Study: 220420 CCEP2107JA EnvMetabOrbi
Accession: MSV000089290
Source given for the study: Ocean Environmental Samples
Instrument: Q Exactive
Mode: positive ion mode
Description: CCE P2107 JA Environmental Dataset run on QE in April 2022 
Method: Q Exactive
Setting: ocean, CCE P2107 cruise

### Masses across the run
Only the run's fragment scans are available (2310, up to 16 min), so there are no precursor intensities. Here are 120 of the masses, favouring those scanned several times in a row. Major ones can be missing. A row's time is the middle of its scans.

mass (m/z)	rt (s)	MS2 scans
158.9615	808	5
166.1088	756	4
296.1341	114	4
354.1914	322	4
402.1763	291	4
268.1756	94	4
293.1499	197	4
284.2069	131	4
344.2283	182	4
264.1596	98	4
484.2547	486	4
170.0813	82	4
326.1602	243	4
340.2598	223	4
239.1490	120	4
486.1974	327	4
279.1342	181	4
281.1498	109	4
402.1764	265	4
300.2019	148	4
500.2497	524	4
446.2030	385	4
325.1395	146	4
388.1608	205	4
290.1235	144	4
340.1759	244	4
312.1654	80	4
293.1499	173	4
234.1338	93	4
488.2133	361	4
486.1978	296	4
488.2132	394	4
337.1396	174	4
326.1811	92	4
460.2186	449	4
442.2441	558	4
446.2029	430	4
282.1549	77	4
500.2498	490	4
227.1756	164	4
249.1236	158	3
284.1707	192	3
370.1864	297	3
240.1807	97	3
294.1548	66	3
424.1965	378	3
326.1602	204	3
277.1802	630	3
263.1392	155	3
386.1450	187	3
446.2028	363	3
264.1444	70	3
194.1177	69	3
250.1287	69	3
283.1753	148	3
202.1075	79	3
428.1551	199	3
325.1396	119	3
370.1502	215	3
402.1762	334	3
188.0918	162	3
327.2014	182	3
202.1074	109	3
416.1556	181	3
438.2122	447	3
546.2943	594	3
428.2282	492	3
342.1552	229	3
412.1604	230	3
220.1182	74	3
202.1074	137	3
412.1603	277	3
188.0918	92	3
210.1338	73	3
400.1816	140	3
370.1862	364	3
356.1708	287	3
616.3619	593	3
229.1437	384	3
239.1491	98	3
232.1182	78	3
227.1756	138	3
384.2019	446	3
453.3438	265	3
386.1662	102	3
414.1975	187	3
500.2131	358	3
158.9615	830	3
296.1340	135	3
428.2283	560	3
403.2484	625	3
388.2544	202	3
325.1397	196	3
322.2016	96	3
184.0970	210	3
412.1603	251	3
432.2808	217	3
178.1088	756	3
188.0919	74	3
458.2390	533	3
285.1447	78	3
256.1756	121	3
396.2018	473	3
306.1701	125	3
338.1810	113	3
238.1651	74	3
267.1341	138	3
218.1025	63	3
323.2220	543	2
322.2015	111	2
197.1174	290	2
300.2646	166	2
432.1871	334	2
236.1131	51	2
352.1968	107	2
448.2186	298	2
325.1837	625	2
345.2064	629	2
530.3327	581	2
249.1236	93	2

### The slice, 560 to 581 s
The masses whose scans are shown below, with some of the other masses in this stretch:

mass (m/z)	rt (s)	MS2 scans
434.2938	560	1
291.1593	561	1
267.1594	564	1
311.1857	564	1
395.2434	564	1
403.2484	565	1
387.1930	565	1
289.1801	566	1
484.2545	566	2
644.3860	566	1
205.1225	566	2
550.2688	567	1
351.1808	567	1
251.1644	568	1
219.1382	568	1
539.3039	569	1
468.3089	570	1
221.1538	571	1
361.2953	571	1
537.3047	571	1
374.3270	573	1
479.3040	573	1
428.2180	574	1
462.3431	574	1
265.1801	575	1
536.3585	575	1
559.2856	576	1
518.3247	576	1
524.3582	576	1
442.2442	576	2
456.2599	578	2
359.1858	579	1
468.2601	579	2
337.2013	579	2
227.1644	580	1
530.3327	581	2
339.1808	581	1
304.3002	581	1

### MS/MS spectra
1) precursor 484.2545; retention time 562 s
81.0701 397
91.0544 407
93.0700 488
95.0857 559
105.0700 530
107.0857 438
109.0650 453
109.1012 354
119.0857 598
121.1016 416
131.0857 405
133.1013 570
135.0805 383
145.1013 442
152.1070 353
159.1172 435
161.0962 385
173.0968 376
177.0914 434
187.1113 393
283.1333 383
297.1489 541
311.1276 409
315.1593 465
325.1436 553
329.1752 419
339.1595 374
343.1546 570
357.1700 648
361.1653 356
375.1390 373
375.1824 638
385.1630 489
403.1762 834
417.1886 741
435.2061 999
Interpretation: Composition C24H38NO9+; not identified further.
Peaks:
  403.1762 C22H27O7+
  357.1700 C21H25O5+
  339.1595 C21H23O4+
  187.1113 C13H15O+
  177.0914 C11H13O2+
  173.0968 C12H13O+
  161.0962 C11H13O+
  159.1172 C12H15+
  152.1070 C9H14NO+
  145.1013 C11H13+
  135.0805 C9H11O+
  133.1013 C10H13+
  131.0857 C10H11+
  121.1016 C9H13+
  119.0857 C9H11+
  109.1012 C8H13+
  109.0650 C7H9O+
  107.0857 C8H11+
  105.0700 C8H9+
  95.0857 C7H11+
  93.0700 C7H9+
  91.0544 C7H7+
  81.0701 C6H9+

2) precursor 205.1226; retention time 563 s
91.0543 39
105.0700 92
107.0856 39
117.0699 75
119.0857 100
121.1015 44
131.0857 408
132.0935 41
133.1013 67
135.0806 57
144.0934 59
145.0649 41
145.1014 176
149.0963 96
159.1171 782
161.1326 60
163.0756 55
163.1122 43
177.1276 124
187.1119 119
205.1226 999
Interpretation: Composition C13H17O2+; not identified further.
Peaks:
  205.1226 C13H17O2+ (precursor)
  187.1119 C13H15O+ (loss of H2O)
  177.1276 C12H17O+ (loss of CO)
  163.1122 C11H15O+ (loss of C2H2O)
  163.0756 C10H11O2+ (loss of C3H6)
  161.1326 C12H17+ (loss of CO2)
  159.1171 C12H15+ (loss of CH2O2)
  149.0963 C10H13O+ (loss of C3H4O)
  145.1014 C11H13+ (loss of C2H4O2)
  145.0649 C10H9O+ (loss of C3H8O)
  135.0806 C9H11O+ (loss of C4H6O)
  133.1013 C10H13+ (loss of C3H4O2)
  131.0857 C10H11+ (loss of C3H6O2)
  121.1015 C9H13+ (loss of C4H4O2)
  119.0857 C9H11+ (loss of C4H6O2)
  117.0699 C9H9+ (loss of C4H8O2)
  107.0856 C8H11+ (loss of C5H6O2)
  105.0700 C8H9+ (loss of C5H8O2)
  91.0543 C7H7+ (loss of C6H10O2)

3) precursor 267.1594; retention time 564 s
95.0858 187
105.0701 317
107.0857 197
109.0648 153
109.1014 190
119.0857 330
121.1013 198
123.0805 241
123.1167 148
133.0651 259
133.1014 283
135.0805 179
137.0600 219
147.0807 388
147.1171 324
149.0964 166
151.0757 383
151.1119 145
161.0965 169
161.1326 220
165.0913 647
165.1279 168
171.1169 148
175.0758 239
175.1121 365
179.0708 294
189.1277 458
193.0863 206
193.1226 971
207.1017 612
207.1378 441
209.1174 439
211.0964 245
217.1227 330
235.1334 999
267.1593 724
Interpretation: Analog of Methyl jasmonate (CCC=CCC1C(=O)CCC1CC(=O)OC); mass difference +42.0106, +C2H2O. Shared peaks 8, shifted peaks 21. Likely C15H22O4, observed as [M+H]+. The link is tentative.
Peaks:
  267.1593 C15H23O4+ (precursor)
  235.1334 C14H19O3+ (loss of CH4O)
  217.1227 C14H17O2+
  211.0964 C11H15O4+ (loss of C4H8)
  207.1378 C13H19O2+ (loss of C2H4O2)
  207.1017 C12H15O3+ (loss of C3H8O)
  193.1226 C12H17O2+ (loss of C3H6O2)
  193.0863 C11H13O3+ (loss of C4H10O)
  189.1277 C13H17O+ (loss of C2H6O3)
  179.0708 C10H11O3+ (loss of C5H12O)
  175.1121 C12H15O+ (loss of C3H8O3)
  165.1279 C11H17O+ (loss of C4H6O3)
  165.0913 C10H13O2+ (loss of C5H10O2)
  161.1326 C12H17+ (loss of C3H6O4)
  161.0965 C11H13O+ (loss of C4H10O3)
  151.1119 C10H15O+ (loss of C5H8O3)
  151.0757 C9H11O2+ (loss of C6H12O2)
  149.0964 C10H13O+ (loss of C5H10O3)
  147.1171 C11H15+ (loss of C4H8O4)
  147.0807 C10H11O+ (loss of C5H12O3)
  137.0600 C8H9O2+ (loss of C7H14O2)
  135.0805 C9H11O+ (loss of C6H12O3)
  133.1014 C10H13+ (loss of C5H10O4)
  133.0651 C9H9O+ (loss of C6H14O3)
  123.1167 C9H15+ (loss of C6H8O4)
  123.0805 C8H11O+ (loss of C7H12O3)
  121.1013 C9H13+ (loss of C6H10O4)
  119.0857 C9H11+ (loss of C6H12O4)
  109.1014 C8H13+ (loss of C7H10O4)
  109.0648 C7H9O+ (loss of C8H14O3)
  107.0857 C8H11+ (loss of C7H12O4)
  105.0701 C8H9+ (loss of C7H14O4)
  95.0858 C7H11+ (loss of C8H12O4)

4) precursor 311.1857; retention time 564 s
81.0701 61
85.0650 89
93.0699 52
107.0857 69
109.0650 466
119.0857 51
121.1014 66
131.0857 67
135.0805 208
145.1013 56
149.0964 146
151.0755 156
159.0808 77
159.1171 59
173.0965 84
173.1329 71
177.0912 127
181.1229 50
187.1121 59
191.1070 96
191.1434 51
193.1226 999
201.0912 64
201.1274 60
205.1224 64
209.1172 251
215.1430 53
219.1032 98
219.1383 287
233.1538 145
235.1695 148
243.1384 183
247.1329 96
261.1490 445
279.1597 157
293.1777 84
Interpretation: Composition C17H27O5+; not identified further.
Peaks:
  279.1597 C16H23O4+ (loss of CH4O)
  261.1490 C16H21O3+
  247.1329 C15H19O3+
  243.1384 C16H19O2+
  235.1695 C15H23O2+ (loss of C2H4O3)
  233.1538 C15H21O2+ (loss of C2H6O3)
  219.1383 C14H19O2+ (loss of C3H8O3)
  215.1430 C15H19O+
  209.1172 C12H17O3+ (loss of C5H10O2)
  205.1224 C13H17O2+ (loss of C4H10O3)
  201.1274 C14H17O+
  193.1226 C12H17O2+ (loss of C5H10O3)
  191.1434 C13H19O+ (loss of C4H8O4)
  191.1070 C12H15O2+ (loss of C5H12O3)
  181.1229 C11H17O2+ (loss of C6H10O3)
  177.0912 C11H13O2+ (loss of C6H14O3)
  173.1329 C13H17+ (loss of C4H10O5)
  159.1171 C12H15+ (loss of C5H12O5)
  159.0808 C11H11O+
  151.0755 C9H11O2+ (loss of C8H16O3)
  149.0964 C10H13O+ (loss of C7H14O4)
  145.1013 C11H13+ (loss of C6H14O5)
  135.0805 C9H11O+ (loss of C8H16O4)
  131.0857 C10H11+ (loss of C7H16O5)
  121.1014 C9H13+ (loss of C8H14O5)
  119.0857 C9H11+ (loss of C8H16O5)
  109.0650 C7H9O+
  107.0857 C8H11+
  93.0699 C7H9+
  85.0650 C5H9O+
  81.0701 C6H9+

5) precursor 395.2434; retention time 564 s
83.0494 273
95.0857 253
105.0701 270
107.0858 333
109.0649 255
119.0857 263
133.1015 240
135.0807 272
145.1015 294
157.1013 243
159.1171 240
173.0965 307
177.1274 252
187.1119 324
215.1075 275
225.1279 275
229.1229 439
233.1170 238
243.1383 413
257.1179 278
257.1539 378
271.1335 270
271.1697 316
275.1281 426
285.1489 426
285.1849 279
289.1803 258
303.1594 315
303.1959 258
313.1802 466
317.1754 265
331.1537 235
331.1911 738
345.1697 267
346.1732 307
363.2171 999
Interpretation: Tentative composition C22H35O6+.
Peaks:
  363.2171 C21H31O5+ (loss of CH4O)
  331.1911 C20H27O4+
  317.1754 C19H25O4+
  313.1802 C20H25O3+
  303.1959 C19H27O3+ (loss of C3H8O3)
  289.1803 C18H25O3+ (loss of C4H10O3)
  285.1849 C19H25O2+
  233.1170 C14H17O3+ (loss of C8H18O3)
  215.1075 C14H15O2+
  187.1119 C13H15O+
  177.1274 C12H17O+
  173.0965 C12H13O+
  159.1171 C12H15+
  157.1013 C12H13+
  145.1015 C11H13+
  135.0807 C9H11O+
  133.1015 C10H13+
  119.0857 C9H11+
  109.0649 C7H9O+
  107.0858 C8H11+
  105.0701 C8H9+
  95.0857 C7H11+
  83.0494 C5H7O+

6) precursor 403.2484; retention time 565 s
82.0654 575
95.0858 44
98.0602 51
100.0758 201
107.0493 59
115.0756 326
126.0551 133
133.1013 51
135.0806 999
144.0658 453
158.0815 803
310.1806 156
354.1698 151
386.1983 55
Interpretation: Tentative composition C24H35O5+. Much of the strong signal is not assigned to this ion.

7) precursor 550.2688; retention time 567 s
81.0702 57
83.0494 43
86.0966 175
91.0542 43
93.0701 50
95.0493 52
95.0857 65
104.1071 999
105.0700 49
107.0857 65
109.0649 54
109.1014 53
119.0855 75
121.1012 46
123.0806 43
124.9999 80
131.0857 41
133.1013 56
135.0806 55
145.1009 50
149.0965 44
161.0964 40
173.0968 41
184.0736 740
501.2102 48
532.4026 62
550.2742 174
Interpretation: By mass alone: 145.1009 C11H13+, 135.0806 C9H11O+, 133.1013 C10H13+, 119.0855 C9H11+, 109.1014 C8H13+, 109.0649 C7H9O+, 107.0857 C8H11+, 104.1071 C5H14NO+, 95.0857 C7H11+, 95.0493 C6H7O+, 93.0701 C7H9+, 86.0966 C5H12N+, 81.0702 C6H9+. Possible markers: 104.1071 (choline).

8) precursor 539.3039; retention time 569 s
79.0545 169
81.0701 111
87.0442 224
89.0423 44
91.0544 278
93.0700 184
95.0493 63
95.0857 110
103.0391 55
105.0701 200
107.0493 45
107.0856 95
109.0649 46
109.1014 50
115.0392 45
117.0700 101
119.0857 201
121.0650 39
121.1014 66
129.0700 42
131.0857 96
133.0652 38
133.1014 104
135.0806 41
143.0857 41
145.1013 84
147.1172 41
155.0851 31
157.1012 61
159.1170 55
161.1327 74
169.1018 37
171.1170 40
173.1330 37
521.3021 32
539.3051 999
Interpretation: Candidate ion formulas, none certain: C29H47O7S+, score 0.74. If right, neutral C29H46O7S, [M+H]+. If C29H47O7S+: fragment formulas: 173.1330 C13H17+, 171.1170 C13H15+, 169.1018 C13H13+, 161.1327 C12H17+, 159.1170 C12H15+, 157.1012 C12H13+, 155.0851 C12H11+, 147.1172 C11H15+, 145.1013 C11H13+, 143.0857 C11H11+, 135.0806 C9H11O+, 133.1014 C10H13+, 133.0652 C9H9O+, 131.0857 C10H11+, 129.0700 C10H9+, 121.1014 C9H13+, 121.0650 C8H9O+, 119.0857 C9H11+, 117.0700 C9H9+, 115.0392 C5H7O3+, 109.1014 C8H13+, 109.0649 C7H9O+, 107.0856 C8H11+, 107.0493 C7H7O+, 105.0701 C8H9+, 103.0391 C4H7O3+, 95.0857 C7H11+, 95.0493 C6H7O+, 93.0700 C7H9+, 91.0544 C7H7+, 89.0423 C4H9S+, 87.0442 C4H7O2+, 81.0701 C6H9+, 79.0545 C6H7+.

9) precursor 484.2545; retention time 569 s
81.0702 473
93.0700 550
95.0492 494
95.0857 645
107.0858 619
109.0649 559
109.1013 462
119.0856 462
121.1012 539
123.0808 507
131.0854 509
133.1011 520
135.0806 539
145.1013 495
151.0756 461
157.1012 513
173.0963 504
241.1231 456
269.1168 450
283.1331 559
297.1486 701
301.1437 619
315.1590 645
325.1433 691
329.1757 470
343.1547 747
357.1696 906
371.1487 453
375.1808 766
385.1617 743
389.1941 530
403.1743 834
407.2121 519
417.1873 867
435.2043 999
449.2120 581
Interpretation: C24H38NO9+; most likely C24H34O9 as [M+NH4]+. No structure assigned.
Peaks:
  375.1808 C21H27O6+
  371.1487 C21H23O6+
  357.1696 C21H25O5+
  241.1231 C16H17O2+
  173.0963 C12H13O+
  157.1012 C12H13+
  151.0756 C9H11O2+
  145.1013 C11H13+
  135.0806 C9H11O+
  133.1011 C10H13+
  131.0854 C10H11+
  123.0808 C8H11O+
  121.1012 C9H13+
  119.0856 C9H11+
  109.1013 C8H13+
  109.0649 C7H9O+
  107.0858 C8H11+
  95.0857 C7H11+
  95.0492 C6H7O+
  93.0700 C7H9+
  81.0702 C6H9+

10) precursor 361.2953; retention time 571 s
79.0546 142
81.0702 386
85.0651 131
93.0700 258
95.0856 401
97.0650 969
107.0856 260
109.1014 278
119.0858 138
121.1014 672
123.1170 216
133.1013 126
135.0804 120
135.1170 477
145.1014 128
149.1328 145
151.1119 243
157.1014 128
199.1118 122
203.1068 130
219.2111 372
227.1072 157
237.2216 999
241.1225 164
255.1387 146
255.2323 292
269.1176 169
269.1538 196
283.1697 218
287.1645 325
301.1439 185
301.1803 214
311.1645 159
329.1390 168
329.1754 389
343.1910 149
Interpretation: Tentative composition C20H41O5+.
Peaks:
  255.2323 C16H31O2+ (loss of C4H10O3)
  157.1014 C12H13+
  151.1119 C10H15O+
  149.1328 C11H17+
  145.1014 C11H13+
  135.1170 C10H15+
  135.0804 C9H11O+
  133.1013 C10H13+
  123.1170 C9H15+
  121.1014 C9H13+
  119.0858 C9H11+
  109.1014 C8H13+
  107.0856 C8H11+
  97.0650 C6H9O+
  95.0856 C7H11+
  93.0700 C7H9+
  85.0651 C5H9O+
  81.0702 C6H9+
  79.0546 C6H7+

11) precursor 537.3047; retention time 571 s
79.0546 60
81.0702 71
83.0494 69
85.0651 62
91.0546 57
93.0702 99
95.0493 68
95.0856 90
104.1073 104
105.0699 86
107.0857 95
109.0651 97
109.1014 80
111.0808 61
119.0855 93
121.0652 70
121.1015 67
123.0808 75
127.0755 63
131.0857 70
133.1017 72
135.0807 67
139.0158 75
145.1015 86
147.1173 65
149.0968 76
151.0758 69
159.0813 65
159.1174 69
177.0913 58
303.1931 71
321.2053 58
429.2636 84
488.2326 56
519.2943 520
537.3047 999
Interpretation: C27H46NaO9+; most likely C27H46O9 as [M+Na]+. No structure assigned. This scan alone may not settle the call.
Peaks:
  537.3047 C27H46NaO9+ (precursor)
  519.2943 C27H44NaO8+ (loss of H2O)
  429.2636 C26H37O5+
  303.1931 C17H28NaO3+
  177.0913 C11H13O2+
  159.1174 C12H15+
  159.0813 C11H11O+
  151.0758 C9H11O2+
  149.0968 C10H13O+
  147.1173 C11H15+
  145.1015 C11H13+
  135.0807 C9H11O+
  133.1017 C10H13+
  131.0857 C10H11+
  127.0755 C7H11O2+
  123.0808 C8H11O+
  121.1015 C9H13+
  121.0652 C8H9O+
  119.0855 C9H11+
  111.0808 C7H11O+
  109.1014 C8H13+
  109.0651 C7H9O+
  107.0857 C8H11+
  105.0699 C8H9+
  95.0856 C7H11+
  95.0493 C6H7O+
  93.0702 C7H9+
  91.0546 C7H7+
  85.0651 C5H9O+
  83.0494 C5H7O+
  81.0702 C6H9+
  79.0546 C6H7+

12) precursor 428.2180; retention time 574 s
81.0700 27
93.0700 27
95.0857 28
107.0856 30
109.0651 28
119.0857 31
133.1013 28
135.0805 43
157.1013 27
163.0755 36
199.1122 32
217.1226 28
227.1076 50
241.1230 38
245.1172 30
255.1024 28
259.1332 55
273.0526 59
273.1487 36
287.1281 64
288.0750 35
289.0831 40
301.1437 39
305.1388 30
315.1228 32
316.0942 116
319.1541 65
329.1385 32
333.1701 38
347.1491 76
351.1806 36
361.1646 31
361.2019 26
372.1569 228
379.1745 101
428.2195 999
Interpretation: Likely metal adduct ion.

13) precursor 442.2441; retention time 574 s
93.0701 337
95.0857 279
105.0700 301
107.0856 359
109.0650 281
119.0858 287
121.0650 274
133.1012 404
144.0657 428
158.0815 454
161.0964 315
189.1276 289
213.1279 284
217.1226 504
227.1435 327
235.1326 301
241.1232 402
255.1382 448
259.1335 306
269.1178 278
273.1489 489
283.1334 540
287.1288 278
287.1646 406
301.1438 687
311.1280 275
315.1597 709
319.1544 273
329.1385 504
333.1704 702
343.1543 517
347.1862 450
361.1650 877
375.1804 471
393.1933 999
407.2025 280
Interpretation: Composition C22H36NO8+; not identified further.
Peaks:
  375.1804 C21H27O6+
  361.1650 C20H25O6+
  347.1862 C20H27O5+
  343.1543 C20H23O5+
  333.1704 C19H25O5+
  329.1385 C19H21O5+
  315.1597 C19H23O4+
  311.1280 C19H19O4+
  241.1232 C16H17O2+
  235.1326 C14H19O3+
  227.1435 C16H19O+
  217.1226 C14H17O2+
  213.1279 C15H17O+
  189.1276 C13H17O+
  161.0964 C11H13O+
  158.0815 C7H12NO3+
  133.1012 C10H13+
  121.0650 C8H9O+
  119.0858 C9H11+
  109.0650 C7H9O+
  107.0856 C8H11+
  105.0700 C8H9+
  95.0857 C7H11+
  93.0701 C7H9+

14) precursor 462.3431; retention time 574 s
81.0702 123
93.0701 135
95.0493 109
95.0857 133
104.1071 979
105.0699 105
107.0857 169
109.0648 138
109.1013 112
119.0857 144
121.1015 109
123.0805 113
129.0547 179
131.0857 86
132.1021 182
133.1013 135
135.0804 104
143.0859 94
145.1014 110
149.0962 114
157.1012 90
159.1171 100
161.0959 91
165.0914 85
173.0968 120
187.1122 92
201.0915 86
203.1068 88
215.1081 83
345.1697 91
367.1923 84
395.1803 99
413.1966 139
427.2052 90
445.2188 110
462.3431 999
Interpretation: Tentative composition C24H48NO7+.
Peaks:
  462.3431 C24H48NO7+ (precursor)
  203.1068 C13H15O2+
  201.0915 C13H13O2+
  187.1122 C13H15O+
  173.0968 C12H13O+
  165.0914 C10H13O2+
  161.0959 C11H13O+
  159.1171 C12H15+
  157.1012 C12H13+
  149.0962 C10H13O+
  145.1014 C11H13+
  143.0859 C11H11+
  135.0804 C9H11O+
  133.1013 C10H13+
  132.1021 C6H14NO2+
  131.0857 C10H11+
  129.0547 C6H9O3+
  123.0805 C8H11O+
  121.1015 C9H13+
  119.0857 C9H11+
  109.1013 C8H13+
  109.0648 C7H9O+
  107.0857 C8H11+
  105.0699 C8H9+
  104.1071 C5H14NO+
  95.0857 C7H11+
  95.0493 C6H7O+
  93.0701 C7H9+
  81.0702 C6H9+

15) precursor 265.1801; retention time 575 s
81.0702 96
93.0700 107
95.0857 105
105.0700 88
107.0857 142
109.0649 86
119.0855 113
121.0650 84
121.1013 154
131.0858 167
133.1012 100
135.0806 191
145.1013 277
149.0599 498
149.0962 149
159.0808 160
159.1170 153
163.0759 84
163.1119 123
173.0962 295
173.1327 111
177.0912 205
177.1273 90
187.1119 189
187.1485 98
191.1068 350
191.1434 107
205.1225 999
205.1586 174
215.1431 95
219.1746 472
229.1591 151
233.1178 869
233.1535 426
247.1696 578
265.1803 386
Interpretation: C16H25O3+; most likely C16H24O3 as [M+H]+. No structure assigned.
Peaks:
  265.1803 C16H25O3+ (precursor)
  247.1696 C16H23O2+ (loss of H2O)
  233.1535 C15H21O2+ (loss of CH4O)
  229.1591 C16H21O+ (loss of 2 H2O)
  219.1746 C15H23O+ (loss of CH2O2)
  215.1431 C15H19O+
  205.1586 C14H21O+ (loss of C2H4O2)
  205.1225 C13H17O2+ (loss of C3H8O)
  191.1434 C13H19O+ (loss of C3H6O2)
  191.1068 C12H15O2+ (loss of C4H10O)
  187.1485 C14H19+ (loss of C2H6O3)
  187.1119 C13H15O+
  177.1273 C12H17O+ (loss of C4H8O2)
  177.0912 C11H13O2+ (loss of C5H12O)
  173.1327 C13H17+ (loss of C3H8O3)
  163.1119 C11H15O+ (loss of C5H10O2)
  163.0759 C10H11O2+ (loss of C6H14O)
  159.1170 C12H15+ (loss of C4H10O3)
  149.0962 C10H13O+ (loss of C6H12O2)
  149.0599 C9H9O2+ (loss of C7H16O)
  145.1013 C11H13+ (loss of C5H12O3)
  135.0806 C9H11O+ (loss of C7H14O2)
  133.1012 C10H13+ (loss of C6H12O3)
  131.0858 C10H11+ (loss of C6H14O3)
  121.1013 C9H13+ (loss of C7H12O3)
  121.0650 C8H9O+ (loss of C8H16O2)
  119.0855 C9H11+ (loss of C7H14O3)
  109.0649 C7H9O+ (loss of C9H16O2)
  107.0857 C8H11+ (loss of C8H14O3)
  105.0700 C8H9+ (loss of C8H16O3)
  95.0857 C7H11+ (loss of C9H14O3)
  93.0700 C7H9+ (loss of C9H16O3)
  81.0702 C6H9+ (loss of C10H16O3)

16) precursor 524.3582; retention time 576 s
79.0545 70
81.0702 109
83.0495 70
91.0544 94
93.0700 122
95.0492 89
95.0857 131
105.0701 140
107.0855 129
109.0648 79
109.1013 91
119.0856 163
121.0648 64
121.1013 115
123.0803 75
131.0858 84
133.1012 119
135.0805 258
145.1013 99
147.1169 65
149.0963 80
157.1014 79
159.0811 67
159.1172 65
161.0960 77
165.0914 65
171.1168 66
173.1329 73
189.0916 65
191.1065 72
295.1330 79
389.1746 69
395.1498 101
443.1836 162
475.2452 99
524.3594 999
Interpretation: Tentative composition C29H50NO7+. This scan alone may not settle the call.
Peaks:
  524.3594 C29H50NO7+ (precursor)
  191.1065 C12H15O2+
  189.0916 C12H13O2+
  173.1329 C13H17+
  171.1168 C13H15+
  165.0914 C10H13O2+
  161.0960 C11H13O+
  159.1172 C12H15+
  159.0811 C11H11O+
  157.1014 C12H13+
  149.0963 C10H13O+
  147.1169 C11H15+
  145.1013 C11H13+
  135.0805 C9H11O+
  133.1012 C10H13+
  131.0858 C10H11+
  123.0803 C8H11O+
  121.1013 C9H13+
  121.0648 C8H9O+
  119.0856 C9H11+
  109.1013 C8H13+
  109.0648 C7H9O+
  107.0855 C8H11+
  105.0701 C8H9+
  95.0857 C7H11+
  95.0492 C6H7O+
  93.0700 C7H9+
  91.0544 C7H7+
  83.0495 C5H7O+
  81.0702 C6H9+
  79.0545 C6H7+

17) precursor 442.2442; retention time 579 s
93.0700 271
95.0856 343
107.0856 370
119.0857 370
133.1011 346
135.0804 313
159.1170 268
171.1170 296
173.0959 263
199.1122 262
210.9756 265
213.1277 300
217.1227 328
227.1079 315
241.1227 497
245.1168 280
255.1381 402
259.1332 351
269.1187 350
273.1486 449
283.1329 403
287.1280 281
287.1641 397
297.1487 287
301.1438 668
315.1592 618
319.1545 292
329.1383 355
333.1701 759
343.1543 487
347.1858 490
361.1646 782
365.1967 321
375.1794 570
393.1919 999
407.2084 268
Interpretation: C22H36NO8+; most likely C22H32O8 as [M+NH4]+. No structure assigned.
Peaks:
  393.1919 C21H29O7+
  365.1967 C20H29O6+ (loss of C2H7NO2)
  361.1646 C20H25O6+
  347.1858 C20H27O5+
  343.1543 C20H23O5+
  333.1701 C19H25O5+
  329.1383 C19H21O5+
  315.1592 C19H23O4+
  297.1487 C19H21O3+
  241.1227 C16H17O2+
  227.1079 C15H15O2+
  217.1227 C14H17O2+
  213.1277 C15H17O+
  199.1122 C14H15O+
  173.0959 C12H13O+
  171.1170 C13H15+
  159.1170 C12H15+
  135.0804 C9H11O+
  133.1011 C10H13+
  119.0857 C9H11+
  107.0856 C8H11+
  95.0856 C7H11+
  93.0700 C7H9+

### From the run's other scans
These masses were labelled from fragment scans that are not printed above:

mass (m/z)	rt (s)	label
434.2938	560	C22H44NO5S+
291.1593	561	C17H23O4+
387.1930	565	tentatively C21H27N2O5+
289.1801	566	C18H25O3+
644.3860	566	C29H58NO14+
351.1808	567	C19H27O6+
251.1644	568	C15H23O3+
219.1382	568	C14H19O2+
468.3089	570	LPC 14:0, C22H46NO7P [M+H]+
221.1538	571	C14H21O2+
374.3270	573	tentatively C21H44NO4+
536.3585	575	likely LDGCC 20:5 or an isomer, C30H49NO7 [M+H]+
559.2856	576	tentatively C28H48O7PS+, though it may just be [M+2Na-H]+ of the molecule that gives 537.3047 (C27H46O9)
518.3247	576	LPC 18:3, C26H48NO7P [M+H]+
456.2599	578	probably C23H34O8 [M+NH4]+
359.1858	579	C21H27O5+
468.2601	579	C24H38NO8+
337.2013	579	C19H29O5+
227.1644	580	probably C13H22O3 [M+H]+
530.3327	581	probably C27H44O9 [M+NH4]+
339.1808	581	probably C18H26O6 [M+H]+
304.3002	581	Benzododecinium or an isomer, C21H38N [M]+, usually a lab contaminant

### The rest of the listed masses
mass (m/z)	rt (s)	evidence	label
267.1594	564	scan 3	probably C15H22O4 [M+H]+
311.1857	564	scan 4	C17H27O5+
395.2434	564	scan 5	tentatively C22H35O6+
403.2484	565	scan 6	tentatively C24H35O5+ (the spectrum may be mixed)
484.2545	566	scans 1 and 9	probably C24H34O9 [M+NH4]+
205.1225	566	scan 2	C13H17O2+
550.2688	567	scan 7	unknown
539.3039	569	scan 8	unknown
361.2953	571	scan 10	tentatively C20H41O5+
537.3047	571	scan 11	probably C27H46O9 [M+Na]+
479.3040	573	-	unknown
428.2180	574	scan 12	probably a metal adduct ion
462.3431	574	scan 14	tentatively C24H48NO7+
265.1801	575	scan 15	probably C16H24O3 [M+H]+
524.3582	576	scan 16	tentatively C29H50NO7+
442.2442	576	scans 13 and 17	probably C22H32O8 [M+NH4]+